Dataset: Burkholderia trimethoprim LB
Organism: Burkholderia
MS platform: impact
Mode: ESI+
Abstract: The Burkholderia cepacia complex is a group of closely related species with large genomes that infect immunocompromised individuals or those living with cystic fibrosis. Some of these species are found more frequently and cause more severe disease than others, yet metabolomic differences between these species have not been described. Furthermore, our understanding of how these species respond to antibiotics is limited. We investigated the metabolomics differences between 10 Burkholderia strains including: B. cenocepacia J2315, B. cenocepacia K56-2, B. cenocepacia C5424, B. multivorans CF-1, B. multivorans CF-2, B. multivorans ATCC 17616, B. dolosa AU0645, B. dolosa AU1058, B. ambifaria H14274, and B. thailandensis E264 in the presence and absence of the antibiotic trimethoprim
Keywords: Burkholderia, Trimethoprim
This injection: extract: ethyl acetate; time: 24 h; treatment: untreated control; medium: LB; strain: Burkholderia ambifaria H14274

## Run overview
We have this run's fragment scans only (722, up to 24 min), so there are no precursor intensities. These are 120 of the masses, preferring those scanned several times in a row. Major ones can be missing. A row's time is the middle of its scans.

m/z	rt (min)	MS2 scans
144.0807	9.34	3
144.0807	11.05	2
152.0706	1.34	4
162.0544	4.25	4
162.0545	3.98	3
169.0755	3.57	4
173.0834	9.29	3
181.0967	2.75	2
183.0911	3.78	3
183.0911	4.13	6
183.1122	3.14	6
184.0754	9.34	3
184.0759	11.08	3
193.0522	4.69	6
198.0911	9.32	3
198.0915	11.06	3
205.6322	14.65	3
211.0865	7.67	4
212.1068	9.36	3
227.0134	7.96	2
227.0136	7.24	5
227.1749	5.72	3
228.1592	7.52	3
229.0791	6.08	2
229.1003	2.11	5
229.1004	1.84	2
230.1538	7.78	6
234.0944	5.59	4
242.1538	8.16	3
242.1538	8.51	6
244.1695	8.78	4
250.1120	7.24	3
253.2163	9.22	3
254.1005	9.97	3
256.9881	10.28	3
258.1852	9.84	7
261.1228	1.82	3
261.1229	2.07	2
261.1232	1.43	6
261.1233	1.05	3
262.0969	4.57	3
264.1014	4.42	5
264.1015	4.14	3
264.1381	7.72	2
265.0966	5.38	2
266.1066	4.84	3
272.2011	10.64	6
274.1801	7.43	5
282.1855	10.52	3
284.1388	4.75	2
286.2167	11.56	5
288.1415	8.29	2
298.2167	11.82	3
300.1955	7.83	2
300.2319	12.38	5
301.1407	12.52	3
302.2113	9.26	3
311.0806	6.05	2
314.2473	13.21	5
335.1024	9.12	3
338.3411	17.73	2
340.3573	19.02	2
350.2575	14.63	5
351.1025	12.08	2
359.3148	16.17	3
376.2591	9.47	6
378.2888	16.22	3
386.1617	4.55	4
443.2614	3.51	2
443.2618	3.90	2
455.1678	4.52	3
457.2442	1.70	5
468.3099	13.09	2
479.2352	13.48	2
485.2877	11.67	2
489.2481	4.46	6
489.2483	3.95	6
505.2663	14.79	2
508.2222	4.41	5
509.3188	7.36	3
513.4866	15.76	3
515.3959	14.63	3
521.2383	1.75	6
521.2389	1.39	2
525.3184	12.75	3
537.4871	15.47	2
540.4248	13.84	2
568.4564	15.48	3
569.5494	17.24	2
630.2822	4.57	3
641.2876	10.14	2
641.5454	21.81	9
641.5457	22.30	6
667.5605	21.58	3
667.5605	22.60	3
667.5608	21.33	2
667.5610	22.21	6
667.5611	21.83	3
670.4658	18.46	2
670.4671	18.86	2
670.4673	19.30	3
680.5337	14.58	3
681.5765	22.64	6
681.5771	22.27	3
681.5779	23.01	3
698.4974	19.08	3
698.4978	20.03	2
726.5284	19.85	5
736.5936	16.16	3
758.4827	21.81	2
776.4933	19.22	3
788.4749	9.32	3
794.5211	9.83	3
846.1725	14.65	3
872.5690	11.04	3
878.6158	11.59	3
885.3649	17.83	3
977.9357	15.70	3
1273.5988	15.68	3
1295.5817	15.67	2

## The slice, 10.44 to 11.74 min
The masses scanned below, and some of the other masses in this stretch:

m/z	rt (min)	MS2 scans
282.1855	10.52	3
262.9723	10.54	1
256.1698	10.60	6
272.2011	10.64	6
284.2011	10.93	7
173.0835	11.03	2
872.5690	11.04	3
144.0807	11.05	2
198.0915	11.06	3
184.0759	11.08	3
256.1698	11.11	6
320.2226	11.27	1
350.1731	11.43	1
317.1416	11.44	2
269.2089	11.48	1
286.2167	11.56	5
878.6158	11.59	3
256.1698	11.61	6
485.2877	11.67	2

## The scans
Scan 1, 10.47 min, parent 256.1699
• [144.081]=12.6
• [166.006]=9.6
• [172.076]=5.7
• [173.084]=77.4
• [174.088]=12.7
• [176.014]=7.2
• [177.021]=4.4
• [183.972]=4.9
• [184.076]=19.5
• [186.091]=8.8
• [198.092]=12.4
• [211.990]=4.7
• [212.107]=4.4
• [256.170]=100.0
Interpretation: Composition C17H22NO+; not identified further. Likely class: Quinolines and derivatives.
Peak formulas, by exact mass:
144.081: C10H10N+
172.076: C11H10NO+
184.076: C12H10NO+
186.091: C12H12NO+
198.092: C13H12NO+
212.107: C14H14NO+
256.170: precursor

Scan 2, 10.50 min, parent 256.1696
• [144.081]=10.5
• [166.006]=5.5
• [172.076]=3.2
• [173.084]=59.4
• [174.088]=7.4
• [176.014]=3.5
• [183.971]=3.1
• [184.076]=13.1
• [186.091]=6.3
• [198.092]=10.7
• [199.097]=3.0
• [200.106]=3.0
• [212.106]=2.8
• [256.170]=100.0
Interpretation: Composition C17H22NO+; not identified further.
Peak formulas, by exact mass:
144.081: C10H10N+
172.076: C11H10NO+
184.076: C12H10NO+
186.091: C12H12NO+
198.092: C13H12NO+
200.106: C13H14NO+
212.106: C14H14NO+
256.170: precursor

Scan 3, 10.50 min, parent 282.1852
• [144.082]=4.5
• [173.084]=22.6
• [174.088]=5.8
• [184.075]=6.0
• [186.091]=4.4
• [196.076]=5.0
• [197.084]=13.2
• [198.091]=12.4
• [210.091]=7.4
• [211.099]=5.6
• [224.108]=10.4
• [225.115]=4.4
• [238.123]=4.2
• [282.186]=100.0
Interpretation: Ion C19H24NO+, likely [M+H]+ of C19H23NO; structure open.
Peak formulas, by exact mass:
144.082: C10H10N+
184.075: C12H10NO+
186.091: C12H12NO+
196.076: C13H10NO+
198.091: C13H12NO+
210.091: C14H12NO+
224.108: C15H14NO+
238.123: C16H16NO+
282.186: precursor
Possible structures (probability):
0.16 CCCCC=CC=CCc1[nH]c2ccccc2c(=O)c1C as [M+H]+ (in silico)
0.04 1-hydroxy-3-methyl-2-[(E)-non-2-enyl]quinolin-4-one, CCCCCCC=CCc1c(C)c(=O)c2ccccc2n1O as [M+H-H2O]+
0.80 something else

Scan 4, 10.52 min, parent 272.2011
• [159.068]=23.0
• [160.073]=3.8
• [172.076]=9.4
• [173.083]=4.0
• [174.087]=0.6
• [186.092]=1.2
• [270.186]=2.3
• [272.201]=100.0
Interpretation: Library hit: 2-Nonylquinolin-4(1h)-One; C18H25NO; [M+H]+; CCCCCCCCCc1cc(=O)c2ccccc2[nH]1.
Peak formulas, by exact mass:
172.076: C11H10NO+ (*CCc1cc(=O)c2ccccc2[nH]1)
186.092: C12H12NO+ (*CCCc1cc(=O)c2ccccc2[nH]1)
272.201: precursor

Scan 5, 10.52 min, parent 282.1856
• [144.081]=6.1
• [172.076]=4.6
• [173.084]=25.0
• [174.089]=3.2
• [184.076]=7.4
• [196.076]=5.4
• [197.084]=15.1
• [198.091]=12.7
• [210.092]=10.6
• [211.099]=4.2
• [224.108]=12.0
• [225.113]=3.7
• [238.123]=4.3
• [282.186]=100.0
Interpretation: Ion C19H24NO+, likely [M+H]+ of C19H23NO; structure open.
Peak formulas, by exact mass:
144.081: C10H10N+
172.076: C11H10NO+
184.076: C12H10NO+
196.076: C13H10NO+
198.091: C13H12NO+
210.092: C14H12NO+
224.108: C15H14NO+
238.123: C16H16NO+
282.186: precursor
Possible structures (probability):
0.16 CCCCC=CC=CCc1[nH]c2ccccc2c(=O)c1C as [M+H]+ (in silico)
0.04 1-hydroxy-3-methyl-2-[(E)-non-2-enyl]quinolin-4-one, CCCCCCC=CCc1c(C)c(=O)c2ccccc2n1O as [M+H-H2O]+
0.80 something else

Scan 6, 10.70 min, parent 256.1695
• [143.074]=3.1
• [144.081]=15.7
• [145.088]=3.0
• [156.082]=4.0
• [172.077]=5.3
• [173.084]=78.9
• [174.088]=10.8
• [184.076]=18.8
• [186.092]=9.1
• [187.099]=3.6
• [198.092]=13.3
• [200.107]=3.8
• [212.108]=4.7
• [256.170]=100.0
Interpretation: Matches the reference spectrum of 2-(2-Heptenyl)-3-methyl-4-quinolinol. Formula C17H21NO, ion [M+H]+, structure CCCCC=CCc1[nH]c2ccccc2c(=O)c1C.
Peak formulas, by exact mass:
144.081: C10H10N+
172.077: C11H10NO+ (*Cc1[nH]c2ccccc2c(=O)c1C)
184.076: C12H10NO+
186.092: C12H12NO+
198.092: C13H12NO+ (*C=CCc1[nH]c2ccccc2c(=O)c1C)
200.107: C13H14NO+ (*C=CCc1[nH]c2ccccc2c(=O)c1C)
212.108: C14H14NO+
256.170: precursor

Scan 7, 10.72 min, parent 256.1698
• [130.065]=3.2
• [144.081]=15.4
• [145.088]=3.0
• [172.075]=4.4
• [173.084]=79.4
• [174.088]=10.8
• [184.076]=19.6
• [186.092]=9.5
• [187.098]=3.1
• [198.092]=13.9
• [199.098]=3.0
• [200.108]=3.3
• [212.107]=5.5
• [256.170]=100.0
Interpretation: Neutral formula C17H21NO ([M+H]+); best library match 2-(2-Heptenyl)-3-methyl-4-quinolinol, SMILES CCCCC=CCc1[nH]c2ccccc2c(=O)c1C.
Peak formulas, by exact mass:
130.065: C9H8N+
144.081: C10H10N+
172.075: C11H10NO+ (*Cc1[nH]c2ccccc2c(=O)c1C)
184.076: C12H10NO+
186.092: C12H12NO+
198.092: C13H12NO+ (*C=CCc1[nH]c2ccccc2c(=O)c1C)
200.108: C13H14NO+ (*C=CCc1[nH]c2ccccc2c(=O)c1C)
212.107: C14H14NO+
256.170: precursor

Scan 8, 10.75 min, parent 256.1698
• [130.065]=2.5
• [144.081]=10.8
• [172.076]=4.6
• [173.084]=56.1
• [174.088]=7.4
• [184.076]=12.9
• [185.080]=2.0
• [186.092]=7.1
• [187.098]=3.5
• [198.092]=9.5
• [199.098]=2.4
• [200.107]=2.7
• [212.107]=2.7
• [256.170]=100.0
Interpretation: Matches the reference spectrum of 2-(2-Heptenyl)-3-methyl-4-quinolinol. Formula C17H21NO, ion [M+H]+, structure CCCCC=CCc1[nH]c2ccccc2c(=O)c1C.
Peak formulas, by exact mass:
130.065: C9H8N+
144.081: C10H10N+
172.076: C11H10NO+ (*Cc1[nH]c2ccccc2c(=O)c1C)
184.076: C12H10NO+
186.092: C12H12NO+
198.092: C13H12NO+ (*C=CCc1[nH]c2ccccc2c(=O)c1C)
200.107: C13H14NO+ (*C=CCc1[nH]c2ccccc2c(=O)c1C)
212.107: C14H14NO+
256.170: precursor

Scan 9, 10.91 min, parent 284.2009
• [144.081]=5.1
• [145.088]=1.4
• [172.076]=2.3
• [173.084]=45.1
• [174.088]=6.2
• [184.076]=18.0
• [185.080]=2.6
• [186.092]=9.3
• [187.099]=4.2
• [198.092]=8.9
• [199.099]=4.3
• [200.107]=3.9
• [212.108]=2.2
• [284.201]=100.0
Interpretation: Formula C19H25NO ([M+H]+), rings plus double bonds: 8. No structure assigned.
Peak formulas, by exact mass:
144.081: C10H10N+
172.076: C11H10NO+
184.076: C12H10NO+
186.092: C12H12NO+
198.092: C13H12NO+
200.107: C13H14NO+
212.108: C14H14NO+
284.201: precursor

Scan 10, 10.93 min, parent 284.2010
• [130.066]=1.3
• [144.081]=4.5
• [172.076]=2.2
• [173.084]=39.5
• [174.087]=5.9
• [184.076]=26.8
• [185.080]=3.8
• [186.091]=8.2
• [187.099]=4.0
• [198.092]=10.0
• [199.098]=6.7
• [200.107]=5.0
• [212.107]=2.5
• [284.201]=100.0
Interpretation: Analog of 2-(2-Heptenyl)-3-methyl-4-quinolinol (CCCCC=CCc1[nH]c2ccccc2c(=O)c1C); mass difference +28.0313, +C2H4. Ion C19H26NO+, neutral C19H25NO.
Peak formulas, by exact mass:
130.066: C9H8N+
144.081: C10H10N+
172.076: C11H10NO+
184.076: C12H10NO+
186.091: C12H12NO+
198.092: C13H12NO+
200.107: C13H14NO+
212.107: C14H14NO+
284.201: precursor

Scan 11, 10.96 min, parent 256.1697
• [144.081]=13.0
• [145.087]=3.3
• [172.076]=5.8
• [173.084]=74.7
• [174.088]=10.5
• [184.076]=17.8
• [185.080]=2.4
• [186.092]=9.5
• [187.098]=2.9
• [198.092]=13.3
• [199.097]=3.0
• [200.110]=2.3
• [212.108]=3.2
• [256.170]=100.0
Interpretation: Composition C17H22NO+; not identified further.
Peak formulas, by exact mass:
144.081: C10H10N+
172.076: C11H10NO+
184.076: C12H10NO+
186.092: C12H12NO+
198.092: C13H12NO+
212.108: C14H14NO+
256.170: precursor

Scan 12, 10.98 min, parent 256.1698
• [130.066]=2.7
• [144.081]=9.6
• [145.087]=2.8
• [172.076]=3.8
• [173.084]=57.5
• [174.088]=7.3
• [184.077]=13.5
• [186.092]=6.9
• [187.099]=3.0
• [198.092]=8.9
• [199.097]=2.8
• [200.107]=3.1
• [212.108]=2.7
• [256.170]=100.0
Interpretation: C17H21NO, seen as [M+H]+. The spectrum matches 2-(2-Heptenyl)-3-methyl-4-quinolinol, CCCCC=CCc1[nH]c2ccccc2c(=O)c1C (MSI level 2). Isomers are not excluded.
Peak formulas, by exact mass:
130.066: C9H8N+
144.081: C10H10N+
172.076: C11H10NO+ (*Cc1[nH]c2ccccc2c(=O)c1C)
184.077: C12H10NO+
186.092: C12H12NO+
198.092: C13H12NO+ (*C=CCc1[nH]c2ccccc2c(=O)c1C)
200.107: C13H14NO+ (*C=CCc1[nH]c2ccccc2c(=O)c1C)
212.108: C14H14NO+
256.170: precursor

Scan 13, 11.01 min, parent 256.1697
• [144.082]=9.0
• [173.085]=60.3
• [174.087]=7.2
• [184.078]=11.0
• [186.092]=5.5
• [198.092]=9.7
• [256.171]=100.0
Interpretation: Composition C17H22NO+; not identified further.
Peak formulas, by exact mass:
144.082: C10H10N+
186.092: C12H12NO+
198.092: C13H12NO+
256.171: precursor

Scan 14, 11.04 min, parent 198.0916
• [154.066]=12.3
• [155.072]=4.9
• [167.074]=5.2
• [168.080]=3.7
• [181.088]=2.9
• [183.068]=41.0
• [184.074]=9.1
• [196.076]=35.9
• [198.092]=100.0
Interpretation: Composition C13H12NO+; not identified further. May be an in-source fragment.
Peak formulas, by exact mass:
154.066: C11H8N+
168.080: C12H10N+
198.092: precursor

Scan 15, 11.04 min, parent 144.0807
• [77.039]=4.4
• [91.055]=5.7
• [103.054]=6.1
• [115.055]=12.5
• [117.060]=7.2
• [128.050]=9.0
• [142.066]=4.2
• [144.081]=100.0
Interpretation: Composition C10H10N+; not identified further.
Peak formulas, by exact mass:
77.039: C6H5+
91.055: C7H7+
103.054: C8H7+
115.055: C9H7+
128.050: C9H6N+
144.081: precursor

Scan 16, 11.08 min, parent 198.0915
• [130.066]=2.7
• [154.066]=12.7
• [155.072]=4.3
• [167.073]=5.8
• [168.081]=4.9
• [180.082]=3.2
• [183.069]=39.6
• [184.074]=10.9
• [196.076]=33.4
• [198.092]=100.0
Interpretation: Composition C13H12NO+; not identified further. May be an in-source fragment.
Peak formulas, by exact mass:
130.066: C9H8N+
154.066: C11H8N+
168.081: C12H10N+
180.082: C13H10N+
198.092: precursor

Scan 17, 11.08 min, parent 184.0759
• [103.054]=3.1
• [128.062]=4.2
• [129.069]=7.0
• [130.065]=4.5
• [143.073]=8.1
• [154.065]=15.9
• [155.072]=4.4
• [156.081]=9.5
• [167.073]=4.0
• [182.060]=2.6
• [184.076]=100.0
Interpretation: Composition C12H10NO+; not identified further.
Peak formulas, by exact mass:
103.054: C8H7+
129.069: C10H9+
130.065: C9H8N+
154.065: C11H8N+
156.081: C11H10N+
184.076: precursor

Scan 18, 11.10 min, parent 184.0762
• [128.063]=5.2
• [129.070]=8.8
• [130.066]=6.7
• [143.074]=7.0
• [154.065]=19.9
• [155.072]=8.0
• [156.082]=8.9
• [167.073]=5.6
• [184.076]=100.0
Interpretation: Composition C12H10NO+; not identified further.
Peak formulas, by exact mass:
129.070: C10H9+
130.066: C9H8N+
154.065: C11H8N+
156.082: C11H10N+
184.076: precursor

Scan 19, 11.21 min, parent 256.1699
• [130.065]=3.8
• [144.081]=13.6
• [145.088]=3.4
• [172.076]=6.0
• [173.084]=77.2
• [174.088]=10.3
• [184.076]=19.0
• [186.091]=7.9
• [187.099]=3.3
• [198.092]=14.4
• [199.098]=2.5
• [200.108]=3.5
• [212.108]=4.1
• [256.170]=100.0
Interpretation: Putatively 2-(2-Heptenyl)-3-methyl-4-quinolinol (C17H21NO, [M+H]+): CCCCC=CCc1[nH]c2ccccc2c(=O)c1C.
Peak formulas, by exact mass:
130.065: C9H8N+
144.081: C10H10N+
172.076: C11H10NO+ (*Cc1[nH]c2ccccc2c(=O)c1C)
184.076: C12H10NO+
186.091: C12H12NO+
198.092: C13H12NO+ (*C=CCc1[nH]c2ccccc2c(=O)c1C)
200.108: C13H14NO+ (*C=CCc1[nH]c2ccccc2c(=O)c1C)
212.108: C14H14NO+
256.170: precursor

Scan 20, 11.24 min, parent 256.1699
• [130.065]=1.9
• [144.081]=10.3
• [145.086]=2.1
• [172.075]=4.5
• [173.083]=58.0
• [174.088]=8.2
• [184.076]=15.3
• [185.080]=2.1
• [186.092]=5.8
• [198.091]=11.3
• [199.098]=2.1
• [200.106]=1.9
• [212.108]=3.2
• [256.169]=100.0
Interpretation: Composition C17H22NO+; not identified further.
Peak formulas, by exact mass:
144.081: C10H10N+
172.075: C11H10NO+
184.076: C12H10NO+
186.092: C12H12NO+
198.091: C13H12NO+
212.108: C14H14NO+
256.169: precursor

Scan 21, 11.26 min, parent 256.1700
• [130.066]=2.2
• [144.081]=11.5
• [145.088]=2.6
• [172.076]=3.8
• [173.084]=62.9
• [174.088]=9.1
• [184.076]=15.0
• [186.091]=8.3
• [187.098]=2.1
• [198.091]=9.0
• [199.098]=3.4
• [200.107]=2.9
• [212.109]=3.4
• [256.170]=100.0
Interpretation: 2-(2-Heptenyl)-3-methyl-4-quinolinol, C17H21NO, [M+H]+, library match (level 2). SMILES CCCCC=CCc1[nH]c2ccccc2c(=O)c1C No standard was run, so an isomer is possible.
Peak formulas, by exact mass:
130.066: C9H8N+
144.081: C10H10N+
172.076: C11H10NO+ (*Cc1[nH]c2ccccc2c(=O)c1C)
184.076: C12H10NO+
186.091: C12H12NO+
198.091: C13H12NO+ (*C=CCc1[nH]c2ccccc2c(=O)c1C)
200.107: C13H14NO+ (*C=CCc1[nH]c2ccccc2c(=O)c1C)
212.109: C14H14NO+
256.170: precursor

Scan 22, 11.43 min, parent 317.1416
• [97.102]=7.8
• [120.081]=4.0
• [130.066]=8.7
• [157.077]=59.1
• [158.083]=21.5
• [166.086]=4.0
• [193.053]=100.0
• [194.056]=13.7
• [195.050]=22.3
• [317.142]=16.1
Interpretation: Ion C18H22ClN2O+, likely [M+H]+ of C18H21ClN2O; structure open.
Peak formulas, by exact mass:
97.102: C7H13+
120.081: C8H10N+
130.066: C9H8N+
193.053: C10H10ClN2+
317.142: precursor
Possible structures for C18H21ClN2O [M+H]+ (probability):
0.14 Cc1cc(Cl)c(NC(=O)CC2CCCCC2)c2cccnc12 (in silico)
0.86 something else

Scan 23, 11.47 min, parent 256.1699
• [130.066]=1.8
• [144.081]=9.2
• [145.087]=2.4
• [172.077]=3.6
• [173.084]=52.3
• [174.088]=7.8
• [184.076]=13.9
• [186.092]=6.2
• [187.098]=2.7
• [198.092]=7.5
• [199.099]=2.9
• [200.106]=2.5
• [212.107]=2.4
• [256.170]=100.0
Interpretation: Level 2: 2-(2-Heptenyl)-3-methyl-4-quinolinol | C17H21NO | [M+H]+ | CCCCC=CCc1[nH]c2ccccc2c(=O)c1C.
Peak formulas, by exact mass:
130.066: C9H8N+
144.081: C10H10N+
172.077: C11H10NO+ (*Cc1[nH]c2ccccc2c(=O)c1C)
184.076: C12H10NO+
186.092: C12H12NO+
198.092: C13H12NO+ (*C=CCc1[nH]c2ccccc2c(=O)c1C)
200.106: C13H14NO+ (*C=CCc1[nH]c2ccccc2c(=O)c1C)
212.107: C14H14NO+
256.170: precursor

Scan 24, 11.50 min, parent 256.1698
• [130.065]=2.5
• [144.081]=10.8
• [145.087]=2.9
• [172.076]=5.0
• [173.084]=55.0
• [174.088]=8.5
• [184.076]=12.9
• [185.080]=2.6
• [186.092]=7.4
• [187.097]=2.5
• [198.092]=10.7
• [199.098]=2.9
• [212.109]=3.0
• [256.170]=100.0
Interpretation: Composition C17H22NO+; not identified further.
Peak formulas, by exact mass:
130.065: C9H8N+
144.081: C10H10N+
172.076: C11H10NO+
184.076: C12H10NO+
186.092: C12H12NO+
198.092: C13H12NO+
256.170: precursor

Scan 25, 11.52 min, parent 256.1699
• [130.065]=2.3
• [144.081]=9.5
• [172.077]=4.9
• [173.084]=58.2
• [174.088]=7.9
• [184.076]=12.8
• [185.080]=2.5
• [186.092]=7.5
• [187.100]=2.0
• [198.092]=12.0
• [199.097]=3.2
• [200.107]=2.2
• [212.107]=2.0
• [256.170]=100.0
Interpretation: Putatively 2-(2-Heptenyl)-3-methyl-4-quinolinol (C17H21NO, [M+H]+): CCCCC=CCc1[nH]c2ccccc2c(=O)c1C No standard was run, so an isomer is possible.
Peak formulas, by exact mass:
130.065: C9H8N+
144.081: C10H10N+
172.077: C11H10NO+ (*Cc1[nH]c2ccccc2c(=O)c1C)
184.076: C12H10NO+
186.092: C12H12NO+
198.092: C13H12NO+ (*C=CCc1[nH]c2ccccc2c(=O)c1C)
200.107: C13H14NO+ (*C=CCc1[nH]c2ccccc2c(=O)c1C)
212.107: C14H14NO+
256.170: precursor

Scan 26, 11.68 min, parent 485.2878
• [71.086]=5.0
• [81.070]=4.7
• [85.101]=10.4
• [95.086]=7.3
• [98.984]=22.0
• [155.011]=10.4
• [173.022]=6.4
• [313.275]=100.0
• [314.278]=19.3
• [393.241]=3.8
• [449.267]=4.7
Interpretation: C22H45O9P, [M+H]+: LPG 16:0 or an isomer (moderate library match). Branching and the place of the chain on the backbone are not determined.
Peak formulas, by exact mass:
155.011: C3H8O5P+
173.022: C3H10O6P+
313.275: C19H37O3+
393.241: C19H38O6P+
449.267: C22H42O7P+

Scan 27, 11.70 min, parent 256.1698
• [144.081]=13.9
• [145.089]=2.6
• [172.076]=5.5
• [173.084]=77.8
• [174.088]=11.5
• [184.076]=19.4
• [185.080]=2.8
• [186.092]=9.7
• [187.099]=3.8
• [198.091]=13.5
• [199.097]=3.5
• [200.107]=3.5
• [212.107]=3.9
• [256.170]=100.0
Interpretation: [M+H]+ of 2-(2-Heptenyl)-3-methyl-4-quinolinol (C17H21NO); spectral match. c1cccc2[nH]c(CC=CCCCC)c(C)c(=O)c12.
Peak formulas, by exact mass:
144.081: C10H10N+
172.076: C11H10NO+ (*Cc1[nH]c2ccccc2c(=O)c1C)
184.076: C12H10NO+
186.092: C12H12NO+
198.091: C13H12NO+ (*C=CCc1[nH]c2ccccc2c(=O)c1C)
200.107: C13H14NO+ (*C=CCc1[nH]c2ccccc2c(=O)c1C)
212.107: C14H14NO+
256.170: precursor

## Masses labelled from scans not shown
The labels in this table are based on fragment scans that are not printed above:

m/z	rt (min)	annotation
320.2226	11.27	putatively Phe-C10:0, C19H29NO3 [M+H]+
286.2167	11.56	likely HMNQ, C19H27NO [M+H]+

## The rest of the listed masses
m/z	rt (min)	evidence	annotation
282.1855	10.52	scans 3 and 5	probably C19H23NO [M+H]+
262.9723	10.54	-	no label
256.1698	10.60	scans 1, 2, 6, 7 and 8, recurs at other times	putatively 2-(2-Heptenyl)-3-methyl-4-quinolinol, C17H21NO [M+H]+ (perhaps background, or a peak's tail)
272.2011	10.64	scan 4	putatively 2-Nonylquinolin-4(1h)-One, C18H25NO [M+H]+
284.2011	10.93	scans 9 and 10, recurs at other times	probably C19H25NO [M+H]+ (perhaps background, or a peak's tail)
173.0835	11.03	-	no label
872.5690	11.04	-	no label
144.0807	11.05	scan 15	C10H10N+
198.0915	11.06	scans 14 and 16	C13H12NO+
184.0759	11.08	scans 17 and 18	C12H10NO+
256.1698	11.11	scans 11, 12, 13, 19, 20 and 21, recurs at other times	putatively 2-(2-Heptenyl)-3-methyl-4-quinolinol, C17H21NO [M+H]+ (perhaps background, or a peak's tail)
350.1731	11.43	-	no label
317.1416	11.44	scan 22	probably C18H21ClN2O [M+H]+
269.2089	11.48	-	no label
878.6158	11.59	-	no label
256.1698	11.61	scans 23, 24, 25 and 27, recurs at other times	putatively 2-(2-Heptenyl)-3-methyl-4-quinolinol, C17H21NO [M+H]+ (perhaps background, or a peak's tail)
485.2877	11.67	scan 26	tentatively LPG 16:0 or an isomer, C22H45O9P [M+H]+